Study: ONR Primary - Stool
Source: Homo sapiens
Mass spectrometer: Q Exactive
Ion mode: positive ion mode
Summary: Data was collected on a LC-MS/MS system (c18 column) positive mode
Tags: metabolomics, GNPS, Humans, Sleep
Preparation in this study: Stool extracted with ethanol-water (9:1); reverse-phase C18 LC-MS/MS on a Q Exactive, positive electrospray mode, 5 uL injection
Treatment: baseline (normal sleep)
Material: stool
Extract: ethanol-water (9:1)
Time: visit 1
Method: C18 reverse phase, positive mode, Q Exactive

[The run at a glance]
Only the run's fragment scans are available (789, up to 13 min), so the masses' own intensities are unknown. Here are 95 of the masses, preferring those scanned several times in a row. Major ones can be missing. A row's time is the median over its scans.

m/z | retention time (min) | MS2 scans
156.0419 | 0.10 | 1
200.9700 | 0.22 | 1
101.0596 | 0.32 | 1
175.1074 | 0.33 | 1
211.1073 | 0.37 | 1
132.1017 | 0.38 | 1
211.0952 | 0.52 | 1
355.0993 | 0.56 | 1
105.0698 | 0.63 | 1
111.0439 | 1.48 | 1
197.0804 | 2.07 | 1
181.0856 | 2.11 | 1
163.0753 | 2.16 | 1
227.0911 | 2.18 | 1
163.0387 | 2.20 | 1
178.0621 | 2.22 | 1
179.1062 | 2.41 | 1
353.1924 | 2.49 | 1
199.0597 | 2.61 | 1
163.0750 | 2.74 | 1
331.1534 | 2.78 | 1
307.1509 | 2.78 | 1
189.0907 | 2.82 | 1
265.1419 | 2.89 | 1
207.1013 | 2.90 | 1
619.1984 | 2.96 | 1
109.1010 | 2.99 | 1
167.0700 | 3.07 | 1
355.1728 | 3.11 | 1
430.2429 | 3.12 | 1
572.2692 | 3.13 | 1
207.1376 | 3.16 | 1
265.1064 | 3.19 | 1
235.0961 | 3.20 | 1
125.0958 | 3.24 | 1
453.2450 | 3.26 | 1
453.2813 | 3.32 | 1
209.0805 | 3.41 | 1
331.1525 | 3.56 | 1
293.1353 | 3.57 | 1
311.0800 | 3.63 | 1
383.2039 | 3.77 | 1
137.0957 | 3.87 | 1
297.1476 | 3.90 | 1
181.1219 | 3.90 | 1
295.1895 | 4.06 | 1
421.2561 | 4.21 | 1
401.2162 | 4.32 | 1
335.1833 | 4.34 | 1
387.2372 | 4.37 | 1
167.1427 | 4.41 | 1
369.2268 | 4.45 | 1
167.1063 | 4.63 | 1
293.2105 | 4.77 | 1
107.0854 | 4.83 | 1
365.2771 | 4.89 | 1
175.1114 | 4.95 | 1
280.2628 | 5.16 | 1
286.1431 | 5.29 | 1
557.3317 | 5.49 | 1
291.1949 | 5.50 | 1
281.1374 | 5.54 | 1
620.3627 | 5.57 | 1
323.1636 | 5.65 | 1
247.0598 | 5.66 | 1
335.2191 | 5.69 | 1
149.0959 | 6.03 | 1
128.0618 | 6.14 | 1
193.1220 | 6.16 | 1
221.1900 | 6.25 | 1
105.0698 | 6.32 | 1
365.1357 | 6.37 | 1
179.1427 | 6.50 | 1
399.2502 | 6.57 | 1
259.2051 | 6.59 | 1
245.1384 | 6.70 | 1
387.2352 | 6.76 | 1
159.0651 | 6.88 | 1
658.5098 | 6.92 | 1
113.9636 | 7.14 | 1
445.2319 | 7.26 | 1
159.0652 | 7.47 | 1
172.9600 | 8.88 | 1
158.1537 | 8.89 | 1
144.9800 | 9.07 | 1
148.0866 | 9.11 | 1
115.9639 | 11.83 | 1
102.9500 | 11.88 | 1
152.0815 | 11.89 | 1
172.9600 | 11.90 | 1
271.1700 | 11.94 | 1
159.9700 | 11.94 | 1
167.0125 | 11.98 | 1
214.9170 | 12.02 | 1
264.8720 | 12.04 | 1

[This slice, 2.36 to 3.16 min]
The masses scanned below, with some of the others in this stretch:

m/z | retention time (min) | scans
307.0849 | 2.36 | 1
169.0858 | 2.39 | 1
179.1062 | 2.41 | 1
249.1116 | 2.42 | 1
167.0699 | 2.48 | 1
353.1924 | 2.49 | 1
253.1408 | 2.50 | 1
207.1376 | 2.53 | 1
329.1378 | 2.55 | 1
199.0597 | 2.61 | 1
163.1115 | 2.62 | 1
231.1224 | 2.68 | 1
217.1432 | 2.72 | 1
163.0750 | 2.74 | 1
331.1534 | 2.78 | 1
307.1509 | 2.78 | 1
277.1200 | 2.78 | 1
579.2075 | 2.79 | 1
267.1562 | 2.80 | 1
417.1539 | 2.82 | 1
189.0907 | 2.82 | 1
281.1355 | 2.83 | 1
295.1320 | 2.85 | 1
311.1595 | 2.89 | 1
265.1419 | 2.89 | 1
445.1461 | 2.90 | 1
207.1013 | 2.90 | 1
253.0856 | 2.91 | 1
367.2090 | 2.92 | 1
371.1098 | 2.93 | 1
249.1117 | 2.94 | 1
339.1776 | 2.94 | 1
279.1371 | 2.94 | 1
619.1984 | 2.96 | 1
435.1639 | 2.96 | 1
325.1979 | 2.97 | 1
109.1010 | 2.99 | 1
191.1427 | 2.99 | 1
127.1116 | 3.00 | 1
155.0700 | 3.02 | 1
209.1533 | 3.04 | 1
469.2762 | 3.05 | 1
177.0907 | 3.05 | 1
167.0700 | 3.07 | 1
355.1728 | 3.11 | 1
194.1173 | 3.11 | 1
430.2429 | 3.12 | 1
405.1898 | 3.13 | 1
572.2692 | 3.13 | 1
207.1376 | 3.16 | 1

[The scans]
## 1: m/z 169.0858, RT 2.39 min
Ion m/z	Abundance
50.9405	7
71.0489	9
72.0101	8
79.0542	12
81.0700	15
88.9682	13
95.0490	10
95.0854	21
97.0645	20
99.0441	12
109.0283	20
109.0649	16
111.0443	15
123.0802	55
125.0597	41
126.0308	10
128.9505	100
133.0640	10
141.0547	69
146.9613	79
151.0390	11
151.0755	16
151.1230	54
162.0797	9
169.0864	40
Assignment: Composition C9H13O3+; not identified further.
Peak formulas, by exact mass: 71.0489 = C4H7O+; 79.0542 = C6H7+; 81.0700 = C6H9+; 95.0490 = C6H7O+; 95.0854 = C7H11+; 97.0645 = C6H9O+; 99.0441 = C5H7O2+; 109.0283 = C6H5O2+; 109.0649 = C7H9O+; 111.0443 = C6H7O2+; 123.0802 = C8H11O+; 125.0597 = C7H9O2+; 133.0640 = C9H9O+; 141.0547 = C7H9O3+; 151.0755 = C9H11O2+; 169.0864 = C9H13O3+ (precursor)

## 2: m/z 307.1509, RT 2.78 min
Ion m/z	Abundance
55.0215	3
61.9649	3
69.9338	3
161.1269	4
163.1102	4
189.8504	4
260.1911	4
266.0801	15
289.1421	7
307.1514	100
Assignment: Composition C15H24NaO5+; not identified further. This scan alone may not settle the call.

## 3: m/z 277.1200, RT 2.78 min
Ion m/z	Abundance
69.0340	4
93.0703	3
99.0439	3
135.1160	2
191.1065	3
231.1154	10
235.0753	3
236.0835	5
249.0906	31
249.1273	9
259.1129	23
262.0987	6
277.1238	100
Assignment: Precursor loses CH2O2 to 231.1154. By mass alone: 99.0439 C5H7O2+, 93.0703 C7H9+. Formula: undetermined. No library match.

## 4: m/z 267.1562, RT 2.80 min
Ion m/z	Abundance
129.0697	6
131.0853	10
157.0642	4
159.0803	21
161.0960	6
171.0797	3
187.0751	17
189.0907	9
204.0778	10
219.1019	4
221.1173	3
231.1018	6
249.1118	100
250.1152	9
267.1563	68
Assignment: Formula: undetermined. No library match.

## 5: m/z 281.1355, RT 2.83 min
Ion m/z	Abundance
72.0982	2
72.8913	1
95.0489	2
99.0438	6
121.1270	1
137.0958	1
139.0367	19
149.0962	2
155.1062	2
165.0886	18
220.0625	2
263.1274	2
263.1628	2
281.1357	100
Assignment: Ion C13H22NaO5+, likely [M+Na]+ of C13H22O5; structure open.
Peak formulas, by exact mass: 95.0489 = C6H7O+; 99.0438 = C5H7O2+; 137.0958 = C9H13O+; 139.0367 = C5H8NaO3+; 149.0962 = C10H13O+; 155.1062 = C9H15O2+; 165.0886 = C8H14NaO2+; 281.1357 = C13H22NaO5+ (precursor)

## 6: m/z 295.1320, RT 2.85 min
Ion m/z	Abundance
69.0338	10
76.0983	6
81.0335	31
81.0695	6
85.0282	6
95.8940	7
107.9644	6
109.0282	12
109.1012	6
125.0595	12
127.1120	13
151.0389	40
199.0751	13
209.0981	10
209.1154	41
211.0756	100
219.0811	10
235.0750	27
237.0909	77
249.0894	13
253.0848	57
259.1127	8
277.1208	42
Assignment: Ion C19H19O3+, likely [M+H]+ of C19H18O3; structure open.
Peak formulas, by exact mass: 69.0338 = C4H5O+; 81.0335 = C5H5O+; 81.0695 = C6H9+; 85.0282 = C4H5O2+; 109.0282 = C6H5O2+; 109.1012 = C8H13+; 125.0595 = C7H9O2+; 151.0389 = C8H7O3+; 199.0751 = C13H11O2+; 211.0756 = C14H11O2+; 219.0811 = C16H11O+; 235.0750 = C16H11O2+; 237.0909 = C16H13O2+; 253.0848 = C16H13O3+
Chance of each structure for C19H18O3 [M+H]+: O=C1C=CCCc2ccc(O)c(c2)-c2cc(ccc2O)CC1 (31%); O=C1C=CCCCc2ccc(O)c(c2)-c2cc(ccc2O)C1 (9%); other (60%)

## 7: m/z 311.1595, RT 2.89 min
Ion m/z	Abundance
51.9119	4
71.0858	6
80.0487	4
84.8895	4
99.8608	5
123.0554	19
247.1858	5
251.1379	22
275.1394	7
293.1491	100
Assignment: Precursor loses H2O to 293.1491, C2H4O2 to 251.1379. Ranked ion formulas (unconfirmed): C15H23N2O5+ 0.94. Top candidate: [M+H]+ of C15H22N2O5. Under C15H23N2O5+: peaks explained: 293.1491 C15H21N2O4+, 275.1394 C15H19N2O3+, 251.1379 C13H19N2O3+, 123.0554 C6H7N2O+, 80.0487 C5H6N+, 71.0858 C5H11+. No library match.

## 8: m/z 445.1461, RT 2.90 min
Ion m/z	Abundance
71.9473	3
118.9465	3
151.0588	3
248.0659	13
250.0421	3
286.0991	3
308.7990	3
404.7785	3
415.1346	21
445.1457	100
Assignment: Best ion formula, uncertain: C21H26NaO9+. This scan alone may not settle the call.

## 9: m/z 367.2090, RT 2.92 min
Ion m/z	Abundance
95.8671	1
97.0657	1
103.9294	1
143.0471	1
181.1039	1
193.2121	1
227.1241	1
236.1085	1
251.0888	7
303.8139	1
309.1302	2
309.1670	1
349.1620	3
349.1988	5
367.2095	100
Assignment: Best ion formula, uncertain: C18H32NaO6+. This scan alone may not settle the call.
Peak formulas, by exact mass: 97.0657 = C6H9O+; 251.0888 = C11H16NaO5+; 309.1302 = C14H22NaO6+; 309.1670 = C15H26NaO5+; 349.1988 = C18H30NaO5+; 367.2095 = C18H32NaO6+ (precursor)

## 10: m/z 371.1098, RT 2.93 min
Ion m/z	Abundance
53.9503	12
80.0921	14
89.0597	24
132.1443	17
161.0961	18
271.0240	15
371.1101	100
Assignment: Best ion formula, uncertain: C18H20NaO7+. Another ion of the same compound would help confirm this.

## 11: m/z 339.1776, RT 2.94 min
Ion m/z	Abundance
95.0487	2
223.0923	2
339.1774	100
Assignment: Best ion formula, uncertain: C16H28NaO6+. This scan alone may not settle the call.

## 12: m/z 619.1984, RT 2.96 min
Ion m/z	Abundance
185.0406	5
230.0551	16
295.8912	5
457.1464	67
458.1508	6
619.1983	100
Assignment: Ion C28H36NaO14+, likely [M+Na]+ of C28H36O14; structure open.
Peak formulas, by exact mass: 230.0551 = C11H11NaO4+•; 457.1464 = C22H26NaO9+; 619.1983 = C28H36NaO14+ (precursor)
Chance of each structure for C28H36O14 [M+Na]+: COc1cc(C(=O)C2COC(c3cc(OC)c(OC4OC(CO)C(O)C(O)C4O)c(OC)c3)C2CO)cc(OC)c1O (24%); other (76%)

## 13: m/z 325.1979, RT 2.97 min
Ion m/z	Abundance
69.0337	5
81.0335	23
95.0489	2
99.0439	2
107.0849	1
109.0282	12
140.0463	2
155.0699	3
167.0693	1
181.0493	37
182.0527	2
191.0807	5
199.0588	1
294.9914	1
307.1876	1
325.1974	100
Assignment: By mass alone: 109.0282 C6H5O2+, 99.0439 C5H7O2+, 95.0489 C6H7O+, 81.0335 C5H5O+, 69.0337 C4H5O+. Formula: undetermined. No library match.

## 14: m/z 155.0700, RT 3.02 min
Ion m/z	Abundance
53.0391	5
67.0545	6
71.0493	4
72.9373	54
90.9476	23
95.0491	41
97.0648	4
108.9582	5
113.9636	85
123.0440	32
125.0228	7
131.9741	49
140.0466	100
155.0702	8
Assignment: Ion C8H11O3+, likely [M+H]+ of C8H10O3; structure open. Some main peaks are unassigned, so the spectrum may be mixed.

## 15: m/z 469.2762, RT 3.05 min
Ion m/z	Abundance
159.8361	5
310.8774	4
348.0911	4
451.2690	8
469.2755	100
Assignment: Best ion formula, uncertain: C21H37N6O6+.

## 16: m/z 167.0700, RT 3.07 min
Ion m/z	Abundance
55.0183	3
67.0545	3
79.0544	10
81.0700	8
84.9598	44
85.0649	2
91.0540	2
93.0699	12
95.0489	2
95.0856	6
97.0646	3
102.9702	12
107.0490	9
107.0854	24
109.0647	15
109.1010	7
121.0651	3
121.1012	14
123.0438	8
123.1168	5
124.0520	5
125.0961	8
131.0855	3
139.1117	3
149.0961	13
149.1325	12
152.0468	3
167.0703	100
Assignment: Composition C9H11O3+; not identified further. Possibly formed in the source.

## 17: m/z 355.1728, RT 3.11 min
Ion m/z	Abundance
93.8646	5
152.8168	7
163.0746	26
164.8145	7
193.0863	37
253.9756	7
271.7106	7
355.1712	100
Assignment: Best ion formula, uncertain: C16H28NaO7+. Another ion of the same compound would help confirm this.
Peak formulas, by exact mass: 163.0746 = C10H11O2+; 193.0863 = C11H13O3+; 355.1712 = C16H28NaO7+ (precursor)

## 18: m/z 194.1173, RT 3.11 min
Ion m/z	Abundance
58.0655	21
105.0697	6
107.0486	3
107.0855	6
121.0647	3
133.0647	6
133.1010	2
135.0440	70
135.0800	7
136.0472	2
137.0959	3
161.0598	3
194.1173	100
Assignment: Ion C11H16NO2+, likely [M]+ of C11H16NO2; structure open.
Peak formulas, by exact mass: 58.0655 = C3H8N+; 105.0697 = C8H9+; 107.0486 = C7H7O+; 107.0855 = C8H11+; 133.0647 = C9H9O+; 135.0440 = C8H7O2+; 135.0800 = C9H11O+; 194.1173 = C11H16NO2+ (precursor)
Chance of each structure for C11H16NO2 [M]+: (4-carboxyphenyl)methyl-trimethylazanium, C[N+](C)(C)Cc1ccc(C(=O)O)cc1 (51%); (3-carboxyphenyl)methyl-trimethylazanium, C[N+](C)(C)Cc1cccc(C(=O)O)c1 (6%); other (43%)

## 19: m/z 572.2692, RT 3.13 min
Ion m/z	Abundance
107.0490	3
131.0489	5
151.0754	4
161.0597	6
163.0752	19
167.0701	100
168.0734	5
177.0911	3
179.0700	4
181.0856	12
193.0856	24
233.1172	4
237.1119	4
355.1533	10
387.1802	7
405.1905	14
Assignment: Tentatively Ssioriside, COc1cc(CC(CO)C(COC2OCC(O)C(O)C2O)Cc2cc(OC)c(O)c(OC)c2)cc(OC)c1O or a related isomer (C27H38O12, [M+NH4]+). Class: Lignan glycosides.
Peak formulas, by exact mass: 131.0489 = C9H7O+; 161.0597 = C10H9O2+; 163.0752 = C10H11O2+; 167.0701 = C9H11O3+; 181.0856 = C10H13O3+; 193.0856 = C11H13O3+; 237.1119 = C13H17O4+; 405.1905 = C22H29O7+

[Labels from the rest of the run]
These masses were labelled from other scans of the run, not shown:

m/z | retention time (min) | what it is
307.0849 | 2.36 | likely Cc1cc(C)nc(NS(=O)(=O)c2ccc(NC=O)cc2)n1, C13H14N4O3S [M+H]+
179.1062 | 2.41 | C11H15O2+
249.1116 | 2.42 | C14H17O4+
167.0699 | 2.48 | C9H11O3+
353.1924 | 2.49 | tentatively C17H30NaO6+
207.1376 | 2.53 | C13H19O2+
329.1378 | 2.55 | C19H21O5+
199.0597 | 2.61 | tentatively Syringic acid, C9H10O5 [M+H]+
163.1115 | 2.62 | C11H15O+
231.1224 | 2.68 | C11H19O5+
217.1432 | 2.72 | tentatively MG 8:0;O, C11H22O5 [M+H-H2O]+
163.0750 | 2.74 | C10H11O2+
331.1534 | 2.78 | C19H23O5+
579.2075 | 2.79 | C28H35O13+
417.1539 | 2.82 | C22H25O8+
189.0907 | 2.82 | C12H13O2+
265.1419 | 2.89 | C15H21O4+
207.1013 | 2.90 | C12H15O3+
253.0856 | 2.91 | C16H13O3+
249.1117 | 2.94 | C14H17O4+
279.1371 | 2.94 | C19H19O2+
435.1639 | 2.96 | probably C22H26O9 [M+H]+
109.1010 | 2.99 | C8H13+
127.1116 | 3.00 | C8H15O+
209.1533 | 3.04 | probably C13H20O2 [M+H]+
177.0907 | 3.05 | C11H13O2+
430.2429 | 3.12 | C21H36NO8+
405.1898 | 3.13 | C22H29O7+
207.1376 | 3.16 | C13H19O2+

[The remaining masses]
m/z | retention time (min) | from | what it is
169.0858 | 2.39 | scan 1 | C9H13O3+
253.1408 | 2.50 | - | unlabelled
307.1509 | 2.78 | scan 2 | probably C15H24NaO5+
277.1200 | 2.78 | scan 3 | unlabelled
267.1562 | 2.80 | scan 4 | unlabelled
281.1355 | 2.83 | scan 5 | probably C13H22O5 [M+Na]+
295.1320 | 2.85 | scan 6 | probably C19H18O3 [M+H]+
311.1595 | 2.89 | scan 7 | unlabelled
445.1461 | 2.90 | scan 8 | tentatively C21H26NaO9+
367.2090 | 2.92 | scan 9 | tentatively C18H32NaO6+
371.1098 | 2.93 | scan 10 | tentatively C18H20NaO7+
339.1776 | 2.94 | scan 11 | tentatively C16H28NaO6+
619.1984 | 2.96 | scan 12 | probably C28H36O14 [M+Na]+
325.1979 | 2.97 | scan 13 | unlabelled
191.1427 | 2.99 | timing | probably [M+H-H2O]+ of the molecule that gives 209.1533 (C13H20O2)
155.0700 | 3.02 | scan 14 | probably C8H10O3 [M+H]+ (the spectrum may be mixed)
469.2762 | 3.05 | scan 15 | tentatively C21H37N6O6+
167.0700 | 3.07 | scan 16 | probably C9H11O3+
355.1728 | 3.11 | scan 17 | tentatively C16H28NaO7+
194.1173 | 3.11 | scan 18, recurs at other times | probably C11H16NO2 [M]+ (perhaps background, or a peak's tail)
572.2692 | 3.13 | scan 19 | tentatively Ssioriside or an isomer, C27H38O12 [M+NH4]+

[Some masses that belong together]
- At 3.04 min, 2 masses probably come from one molecule, C13H20O2: 209.1533 [M+H]+ and 191.1427 [M+H-H2O]+.